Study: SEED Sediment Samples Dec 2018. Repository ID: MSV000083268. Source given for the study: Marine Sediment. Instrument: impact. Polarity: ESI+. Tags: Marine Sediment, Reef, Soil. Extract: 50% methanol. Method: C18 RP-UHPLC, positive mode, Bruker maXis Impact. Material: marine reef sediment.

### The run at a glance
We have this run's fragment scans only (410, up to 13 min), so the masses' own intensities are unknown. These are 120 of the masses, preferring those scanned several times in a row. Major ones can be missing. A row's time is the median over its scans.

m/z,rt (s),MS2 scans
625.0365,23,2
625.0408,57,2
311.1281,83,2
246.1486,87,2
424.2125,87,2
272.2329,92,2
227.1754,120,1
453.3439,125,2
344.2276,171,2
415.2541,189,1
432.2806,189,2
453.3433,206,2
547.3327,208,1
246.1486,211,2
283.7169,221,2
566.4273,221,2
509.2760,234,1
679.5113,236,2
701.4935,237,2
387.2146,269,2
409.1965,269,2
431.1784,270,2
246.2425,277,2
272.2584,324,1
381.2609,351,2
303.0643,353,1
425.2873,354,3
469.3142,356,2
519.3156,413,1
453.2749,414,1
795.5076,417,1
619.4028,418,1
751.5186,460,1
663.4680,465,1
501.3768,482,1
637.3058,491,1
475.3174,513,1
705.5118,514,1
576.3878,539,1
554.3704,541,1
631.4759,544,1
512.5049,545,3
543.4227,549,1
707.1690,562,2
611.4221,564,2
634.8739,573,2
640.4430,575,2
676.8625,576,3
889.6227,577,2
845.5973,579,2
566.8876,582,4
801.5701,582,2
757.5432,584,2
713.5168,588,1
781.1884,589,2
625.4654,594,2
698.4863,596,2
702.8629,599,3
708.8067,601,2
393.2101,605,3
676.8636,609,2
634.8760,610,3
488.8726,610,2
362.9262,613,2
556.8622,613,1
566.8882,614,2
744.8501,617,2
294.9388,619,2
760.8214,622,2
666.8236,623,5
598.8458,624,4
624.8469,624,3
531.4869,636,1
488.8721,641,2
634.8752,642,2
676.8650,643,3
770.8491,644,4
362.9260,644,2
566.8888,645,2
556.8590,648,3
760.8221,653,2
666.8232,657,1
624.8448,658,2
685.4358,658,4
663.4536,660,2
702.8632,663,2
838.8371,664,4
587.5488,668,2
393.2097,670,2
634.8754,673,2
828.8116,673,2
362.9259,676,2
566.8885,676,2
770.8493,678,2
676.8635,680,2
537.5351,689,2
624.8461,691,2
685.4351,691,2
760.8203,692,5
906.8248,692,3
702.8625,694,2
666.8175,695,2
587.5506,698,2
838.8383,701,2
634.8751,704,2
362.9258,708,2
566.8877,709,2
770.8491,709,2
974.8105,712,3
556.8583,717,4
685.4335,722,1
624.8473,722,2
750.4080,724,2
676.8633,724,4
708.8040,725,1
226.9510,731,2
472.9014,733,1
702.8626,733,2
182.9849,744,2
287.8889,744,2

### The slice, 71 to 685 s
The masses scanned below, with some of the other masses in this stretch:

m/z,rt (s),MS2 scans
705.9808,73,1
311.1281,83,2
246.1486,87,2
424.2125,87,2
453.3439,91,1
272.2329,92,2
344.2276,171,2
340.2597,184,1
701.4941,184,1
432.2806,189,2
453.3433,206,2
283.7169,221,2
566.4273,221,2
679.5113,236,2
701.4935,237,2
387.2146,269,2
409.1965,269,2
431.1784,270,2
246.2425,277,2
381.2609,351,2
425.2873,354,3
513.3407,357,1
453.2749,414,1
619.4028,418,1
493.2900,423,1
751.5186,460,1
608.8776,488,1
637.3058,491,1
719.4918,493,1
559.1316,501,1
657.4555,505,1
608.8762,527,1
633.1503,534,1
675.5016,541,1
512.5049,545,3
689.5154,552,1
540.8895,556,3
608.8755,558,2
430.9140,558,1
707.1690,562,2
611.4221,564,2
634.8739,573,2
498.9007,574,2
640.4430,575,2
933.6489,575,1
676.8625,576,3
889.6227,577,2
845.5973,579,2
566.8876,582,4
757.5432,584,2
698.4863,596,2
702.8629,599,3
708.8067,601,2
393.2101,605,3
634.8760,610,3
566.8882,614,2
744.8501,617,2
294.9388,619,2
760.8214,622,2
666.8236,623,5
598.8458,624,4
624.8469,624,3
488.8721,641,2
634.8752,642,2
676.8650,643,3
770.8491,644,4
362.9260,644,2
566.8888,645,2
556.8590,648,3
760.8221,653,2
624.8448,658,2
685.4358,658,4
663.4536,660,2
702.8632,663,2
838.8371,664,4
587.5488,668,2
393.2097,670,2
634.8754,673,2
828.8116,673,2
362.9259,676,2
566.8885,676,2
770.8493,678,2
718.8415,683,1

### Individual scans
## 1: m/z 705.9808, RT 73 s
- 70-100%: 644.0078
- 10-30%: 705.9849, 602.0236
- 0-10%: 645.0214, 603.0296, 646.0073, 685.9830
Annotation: Formula: undetermined. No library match.

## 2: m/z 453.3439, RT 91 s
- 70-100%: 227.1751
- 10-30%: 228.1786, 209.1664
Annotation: Tentative composition C24H45N4O4+. (p = 0.74).
Assigned peaks:
227.1751 = C12H23N2O2+

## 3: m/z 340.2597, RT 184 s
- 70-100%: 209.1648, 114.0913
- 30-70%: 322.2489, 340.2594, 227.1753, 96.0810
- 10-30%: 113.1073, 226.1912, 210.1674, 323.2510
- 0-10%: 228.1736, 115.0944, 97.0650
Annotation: Likely O=C1CCCCCNC(=O)CCCCCNC(=O)CCCCCN1 (C18H33N3O3, [M+H]+). (p = 0.75). Likely class: Lactams.
Assigned peaks:
340.2594 = C18H34N3O3+ (precursor)
322.2489 = C18H32N3O2+ (loss of H2O)
228.1736 = C16H22N+
227.1753 = C12H23N2O2+ (loss of C6H11NO)
226.1912 = C12H24N3O+ (loss of C6H10O2)
209.1648 = C12H21N2O+ (loss of C6H13NO2)
114.0913 = C6H12NO+
113.1073 = C6H13N2+
96.0810 = C6H10N+
Possible structures for C18H33N3O3 [M+H]+ (probability):
O=C1CCCCCNC(=O)CCCCCNC(=O)CCCCCN1: 75%
something else: 25%

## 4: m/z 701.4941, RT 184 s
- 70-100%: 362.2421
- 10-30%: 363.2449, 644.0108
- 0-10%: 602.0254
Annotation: Elutes with scan 3, and together they fit one molecule, C18H33N3O3, as [M+H]+ there and [2M+Na]+ here. That would make the ion C36H66N6NaO6+.

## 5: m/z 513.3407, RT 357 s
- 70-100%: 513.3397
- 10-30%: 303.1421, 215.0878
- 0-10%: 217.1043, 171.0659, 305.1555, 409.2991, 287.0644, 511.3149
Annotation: Likely formula C26H50O8 ([M+Na]+, ion C26H50NaO8+). This scan alone may not settle the call. (p = 0.71).
Assigned peaks:
513.3397 = C26H50NaO8+ (precursor)
303.1421 = C12H24NaO7+
217.1043 = C8H18NaO5+
215.0878 = C8H16NaO5+
171.0659 = C8H11O4+

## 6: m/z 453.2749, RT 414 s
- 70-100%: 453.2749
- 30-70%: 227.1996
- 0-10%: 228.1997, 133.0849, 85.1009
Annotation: Tentatively Repaglinide, CCOc1cc(CC(=O)NC(CC(C)C)c2ccccc2N2CCCCC2)ccc1C(=O)O (C27H36N2O4, [M+H]+). This scan alone may not settle the call. (p = 0.56).
Assigned peaks:
453.2749 = C27H37N2O4+ (precursor)
227.1996 = C14H27O2+
85.1009 = C6H13+
Possible structures for C27H36N2O4 [M+H]+ (probability):
Repaglinide, CCOc1cc(CC(=O)NC(CC(C)C)c2ccccc2N2CCCCC2)ccc1C(=O)O: 56%
something else: 44%

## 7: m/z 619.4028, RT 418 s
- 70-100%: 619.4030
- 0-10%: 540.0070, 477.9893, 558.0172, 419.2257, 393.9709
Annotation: Tentative composition C30H60NaO11+. This scan alone may not settle the call.

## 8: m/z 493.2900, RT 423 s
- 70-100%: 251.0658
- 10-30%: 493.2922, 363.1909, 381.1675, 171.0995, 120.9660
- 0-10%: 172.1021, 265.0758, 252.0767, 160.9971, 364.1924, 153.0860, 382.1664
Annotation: Likely formula C22H47O8P ([M+Na]+, ion C22H47NaO8P+). (p = 0.82).
Assigned peaks:
493.2922 = C22H47NaO8P+ (precursor)
363.1909 = C15H33NaO6P+ (loss of C7H14O2)
251.0658 = C7H17NaO6P+
171.0995 = C7H16NaO3+

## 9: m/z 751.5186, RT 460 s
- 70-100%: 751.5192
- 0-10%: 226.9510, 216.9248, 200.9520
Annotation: Ion formula C37H76NaO13+; adduct and structure open. This ion alone may not settle the call.

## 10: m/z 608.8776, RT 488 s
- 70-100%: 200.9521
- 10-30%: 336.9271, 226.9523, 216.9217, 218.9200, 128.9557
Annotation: Reads as inorganic or metal-containing ion. (p = 0.80)

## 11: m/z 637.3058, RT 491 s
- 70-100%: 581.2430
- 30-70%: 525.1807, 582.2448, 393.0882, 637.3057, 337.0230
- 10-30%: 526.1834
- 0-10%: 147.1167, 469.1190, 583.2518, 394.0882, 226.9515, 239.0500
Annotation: Tentative composition C33H51O8P2+. (p = 0.58).
Assigned peaks:
637.3057 = C33H51O8P2+ (precursor)
581.2430 = C29H43O8P2+ (loss of C4H8)
525.1807 = C25H35O8P2+ (loss of C8H16)
337.0230 = C11H15O8P2+
147.1167 = C11H15+
Possible structures for C33H50O8P2 [M+H]+ (probability):
CC(C)(C)c1ccc(OP2(=O)OCC3(CO2)COP(=O)(Oc2ccc(C(C)(C)C)cc2C(C)(C)C)OC3)c(C(C)(C)C)c1: 47%
something else: 53%

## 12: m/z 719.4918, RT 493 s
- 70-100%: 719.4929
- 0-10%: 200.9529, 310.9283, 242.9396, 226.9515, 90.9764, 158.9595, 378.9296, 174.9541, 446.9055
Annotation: Tentative composition C36H72NaO12+. This ion alone may not settle the call.

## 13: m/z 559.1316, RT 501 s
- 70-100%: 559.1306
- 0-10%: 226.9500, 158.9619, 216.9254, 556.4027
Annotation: Reads as siloxane background ion. This scan alone may not settle the call. (p = 0.93)

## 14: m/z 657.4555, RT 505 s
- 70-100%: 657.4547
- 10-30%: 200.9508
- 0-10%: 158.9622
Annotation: Ion formula C34H66NaO10+; adduct and structure open. This ion alone may not settle the call.

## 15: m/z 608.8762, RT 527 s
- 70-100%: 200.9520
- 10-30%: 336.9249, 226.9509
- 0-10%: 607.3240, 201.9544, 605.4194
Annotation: Reads as inorganic or metal-containing ion. (p = 0.80)

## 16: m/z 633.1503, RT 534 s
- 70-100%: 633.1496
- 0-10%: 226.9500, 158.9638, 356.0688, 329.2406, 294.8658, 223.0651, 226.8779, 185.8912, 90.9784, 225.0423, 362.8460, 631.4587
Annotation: Tentative composition C33H31Cl2N4O3S+. This scan alone may not settle the call.

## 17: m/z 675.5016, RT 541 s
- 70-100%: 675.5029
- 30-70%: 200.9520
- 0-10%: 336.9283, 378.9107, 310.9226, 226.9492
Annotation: Reads as inorganic or metal-containing ion. (p = 0.80)

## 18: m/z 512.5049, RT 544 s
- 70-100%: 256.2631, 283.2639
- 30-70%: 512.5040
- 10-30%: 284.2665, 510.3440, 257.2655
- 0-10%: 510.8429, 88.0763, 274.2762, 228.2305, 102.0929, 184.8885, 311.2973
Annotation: Ion formula C32H66NO3+; adduct and structure open. This scan alone may not settle the call. (p = 0.95).
Assigned peaks:
512.5040 = C32H66NO3+ (precursor)
283.2639 = C18H35O2+
256.2631 = C16H34NO+
88.0763 = C4H10NO+

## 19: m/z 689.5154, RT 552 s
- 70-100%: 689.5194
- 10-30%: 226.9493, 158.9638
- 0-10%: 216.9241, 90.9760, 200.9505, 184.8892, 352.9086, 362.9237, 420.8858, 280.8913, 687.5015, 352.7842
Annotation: Reads as inorganic or metal-containing ion. This scan alone may not settle the call. (p = 0.78)

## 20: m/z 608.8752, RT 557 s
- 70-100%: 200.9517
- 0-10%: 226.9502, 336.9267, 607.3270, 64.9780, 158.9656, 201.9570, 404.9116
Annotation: Reads as inorganic or metal-containing ion. (p = 0.80)

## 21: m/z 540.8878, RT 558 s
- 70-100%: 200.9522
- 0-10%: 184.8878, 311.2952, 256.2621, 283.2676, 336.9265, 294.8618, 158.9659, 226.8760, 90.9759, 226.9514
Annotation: Reads as inorganic or metal-containing ion. (p = 0.80)

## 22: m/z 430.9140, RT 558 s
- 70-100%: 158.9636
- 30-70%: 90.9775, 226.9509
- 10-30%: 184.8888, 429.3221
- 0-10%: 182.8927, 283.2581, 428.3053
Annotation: Reads as salt cluster ion. (p = 0.84)

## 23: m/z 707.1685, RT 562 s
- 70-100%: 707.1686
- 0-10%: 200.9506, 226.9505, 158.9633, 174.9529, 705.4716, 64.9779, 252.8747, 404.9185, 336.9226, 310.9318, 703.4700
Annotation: Reads as siloxane background ion. This scan alone may not settle the call. (p = 0.93)

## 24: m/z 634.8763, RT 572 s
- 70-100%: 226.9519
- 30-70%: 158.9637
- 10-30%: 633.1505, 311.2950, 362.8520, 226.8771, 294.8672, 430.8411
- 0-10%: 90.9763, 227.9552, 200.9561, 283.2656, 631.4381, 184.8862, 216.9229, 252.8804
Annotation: Reads as salt cluster ion. (p = 0.80)

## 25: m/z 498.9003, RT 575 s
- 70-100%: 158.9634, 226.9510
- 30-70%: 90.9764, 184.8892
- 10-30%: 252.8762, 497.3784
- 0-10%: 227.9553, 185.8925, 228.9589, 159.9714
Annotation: Reads as salt cluster ion. (p = 0.96)

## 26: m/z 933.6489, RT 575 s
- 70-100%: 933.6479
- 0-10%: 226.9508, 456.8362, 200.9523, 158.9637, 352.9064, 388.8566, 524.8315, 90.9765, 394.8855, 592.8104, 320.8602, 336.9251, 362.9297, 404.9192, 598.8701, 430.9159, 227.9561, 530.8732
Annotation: Tentative composition C48H94NaO15+. This ion alone may not settle the call.

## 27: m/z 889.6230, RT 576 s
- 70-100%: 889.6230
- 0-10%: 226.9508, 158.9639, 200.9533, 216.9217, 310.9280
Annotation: Tentative composition C46H90NaO14+. This scan alone may not settle the call.

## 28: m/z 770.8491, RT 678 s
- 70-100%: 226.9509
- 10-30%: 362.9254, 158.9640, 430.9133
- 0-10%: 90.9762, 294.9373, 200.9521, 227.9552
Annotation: Reads as salt cluster ion. This scan alone may not settle the call. (p = 0.75)

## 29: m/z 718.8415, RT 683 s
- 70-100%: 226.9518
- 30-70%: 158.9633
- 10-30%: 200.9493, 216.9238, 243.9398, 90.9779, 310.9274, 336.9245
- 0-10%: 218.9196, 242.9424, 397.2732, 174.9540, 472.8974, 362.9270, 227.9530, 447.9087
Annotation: Tentative formulas, best first: C14H15BrCl2KN2O20+ 0.62. The first would be C14H15BrCl2N2O20 as [M+K]+. Under C14H15BrCl2KN2O20+: assigned ions: 447.9087 C9H9Cl2KNO13+, 216.9238 C5H2BrN2O3+. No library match.

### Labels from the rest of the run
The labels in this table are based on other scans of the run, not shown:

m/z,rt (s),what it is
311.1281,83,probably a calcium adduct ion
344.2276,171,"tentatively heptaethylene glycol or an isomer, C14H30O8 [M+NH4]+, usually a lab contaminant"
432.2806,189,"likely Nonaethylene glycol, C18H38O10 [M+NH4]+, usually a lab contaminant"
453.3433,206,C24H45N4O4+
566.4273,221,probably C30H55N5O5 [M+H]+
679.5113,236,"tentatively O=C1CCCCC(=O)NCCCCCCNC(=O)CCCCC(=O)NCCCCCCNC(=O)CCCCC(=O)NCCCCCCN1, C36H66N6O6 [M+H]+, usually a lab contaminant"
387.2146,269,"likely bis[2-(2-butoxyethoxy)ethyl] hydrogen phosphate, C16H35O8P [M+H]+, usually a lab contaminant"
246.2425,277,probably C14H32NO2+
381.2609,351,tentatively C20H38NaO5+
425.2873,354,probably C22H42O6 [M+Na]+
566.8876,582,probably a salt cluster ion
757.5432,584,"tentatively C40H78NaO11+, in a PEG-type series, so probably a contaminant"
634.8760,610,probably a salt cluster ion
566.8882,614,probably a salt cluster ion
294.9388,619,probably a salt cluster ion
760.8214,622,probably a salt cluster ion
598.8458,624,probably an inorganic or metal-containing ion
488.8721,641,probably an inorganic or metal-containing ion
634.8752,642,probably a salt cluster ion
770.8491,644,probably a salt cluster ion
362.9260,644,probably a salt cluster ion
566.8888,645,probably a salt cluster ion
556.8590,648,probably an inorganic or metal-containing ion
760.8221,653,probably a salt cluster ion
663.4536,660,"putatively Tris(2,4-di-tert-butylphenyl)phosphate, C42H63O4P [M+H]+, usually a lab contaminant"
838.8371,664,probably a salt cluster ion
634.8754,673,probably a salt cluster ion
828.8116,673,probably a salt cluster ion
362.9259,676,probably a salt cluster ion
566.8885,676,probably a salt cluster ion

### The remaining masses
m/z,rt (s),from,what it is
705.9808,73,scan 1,unassigned
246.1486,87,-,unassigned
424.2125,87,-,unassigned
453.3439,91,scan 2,tentatively C24H45N4O4+
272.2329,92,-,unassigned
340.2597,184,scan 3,"likely O=C1CCCCCNC(=O)CCCCCNC(=O)CCCCCN1, C18H33N3O3 [M+H]+, usually a lab contaminant"
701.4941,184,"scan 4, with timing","probably [2M+Na]+ of the molecule that gives 340.2597 (likely O=C1CCCCCNC(=O)CCCCCNC(=O)CCCCCN1), usually a lab contaminant"
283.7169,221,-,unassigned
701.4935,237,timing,"probably [M+Na]+ of the molecule that gives 679.5113 (C36H66N6O6), usually a lab contaminant"
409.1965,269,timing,"probably [M+Na]+ of the molecule that gives 387.2146 (C16H35O8P), usually a lab contaminant"
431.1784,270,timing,"probably [M+2Na-H]+ of the molecule that gives 387.2146 (C16H35O8P), usually a lab contaminant"
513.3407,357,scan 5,probably C26H50O8 [M+Na]+
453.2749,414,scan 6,"tentatively Repaglinide, C27H36N2O4 [M+H]+"
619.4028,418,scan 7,tentatively C30H60NaO11+
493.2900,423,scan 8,probably C22H47O8P [M+Na]+
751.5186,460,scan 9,probably C37H76NaO13+
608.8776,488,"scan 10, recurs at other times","probably an inorganic or metal-containing ion (perhaps background, or a peak's tail)"
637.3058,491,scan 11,tentatively C33H51O8P2+
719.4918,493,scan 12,tentatively C36H72NaO12+
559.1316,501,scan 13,probably a siloxane background ion
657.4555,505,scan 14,probably C34H66NaO10+
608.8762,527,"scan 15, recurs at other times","probably an inorganic or metal-containing ion (perhaps background, or a peak's tail)"
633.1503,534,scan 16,tentatively C33H31Cl2N4O3S+
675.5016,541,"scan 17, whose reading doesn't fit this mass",unassigned
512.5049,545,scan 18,probably C32H66NO3+
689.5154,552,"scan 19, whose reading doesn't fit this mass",unassigned
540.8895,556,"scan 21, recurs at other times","probably an inorganic or metal-containing ion (perhaps background, or a peak's tail)"
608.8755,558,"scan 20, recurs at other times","probably an inorganic or metal-containing ion (perhaps background, or a peak's tail)"
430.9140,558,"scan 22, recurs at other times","probably a salt cluster ion (perhaps background, or a peak's tail)"
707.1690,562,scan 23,probably a siloxane background ion
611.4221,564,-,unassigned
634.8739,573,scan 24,probably a salt cluster ion
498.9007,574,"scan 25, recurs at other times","probably a salt cluster ion (perhaps background, or a peak's tail)"
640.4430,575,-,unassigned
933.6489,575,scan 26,"tentatively C48H94NaO15+, in a PEG-type series, so probably a contaminant"
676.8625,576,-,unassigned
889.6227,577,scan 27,"tentatively C46H90NaO14+, in a PEG-type series, so probably a contaminant"
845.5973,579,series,"likely an ethoxylated polymer, in a series with steps of C2H4O"
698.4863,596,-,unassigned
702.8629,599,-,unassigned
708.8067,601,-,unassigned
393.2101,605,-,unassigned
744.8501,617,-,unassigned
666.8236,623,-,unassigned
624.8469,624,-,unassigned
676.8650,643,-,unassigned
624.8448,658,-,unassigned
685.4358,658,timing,"probably [M+Na]+ of the molecule that gives 663.4536 (putatively Tris(2,4-di-tert-butylphenyl)phosphate), usually a lab contaminant"
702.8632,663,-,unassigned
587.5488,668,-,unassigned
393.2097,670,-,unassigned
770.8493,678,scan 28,probably a salt cluster ion
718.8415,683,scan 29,unassigned

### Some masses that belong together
- At 184 s, 2 masses probably come from one molecule, likely O=C1CCCCCNC(=O)CCCCCNC(=O)CCCCCN1 (C18H33N3O3), usually a lab contaminant: 340.2597 [M+H]+ and 701.4941 [2M+Na]+.
- At 236 s, 2 masses probably come from one molecule, tentatively O=C1CCCCC(=O)NCCCCCCNC(=O)CCCCC(=O)NCCCCCCNC(=O)CCCCC(=O)NCCCCCCN1 (C36H66N6O6), usually a lab contaminant: 679.5113 [M+H]+ and 701.4935 [M+Na]+.
- At 269 s, 3 masses probably come from one molecule, likely bis[2-(2-butoxyethoxy)ethyl] hydrogen phosphate (C16H35O8P), usually a lab contaminant: 387.2146 [M+H]+, 409.1965 [M+Na]+ and 431.1784 [M+2Na-H]+.
- At 660 s, 2 masses probably come from one molecule, putatively Tris(2,4-di-tert-butylphenyl)phosphate (C42H63O4P), usually a lab contaminant: 663.4536 [M+H]+ and 685.4358 [M+Na]+.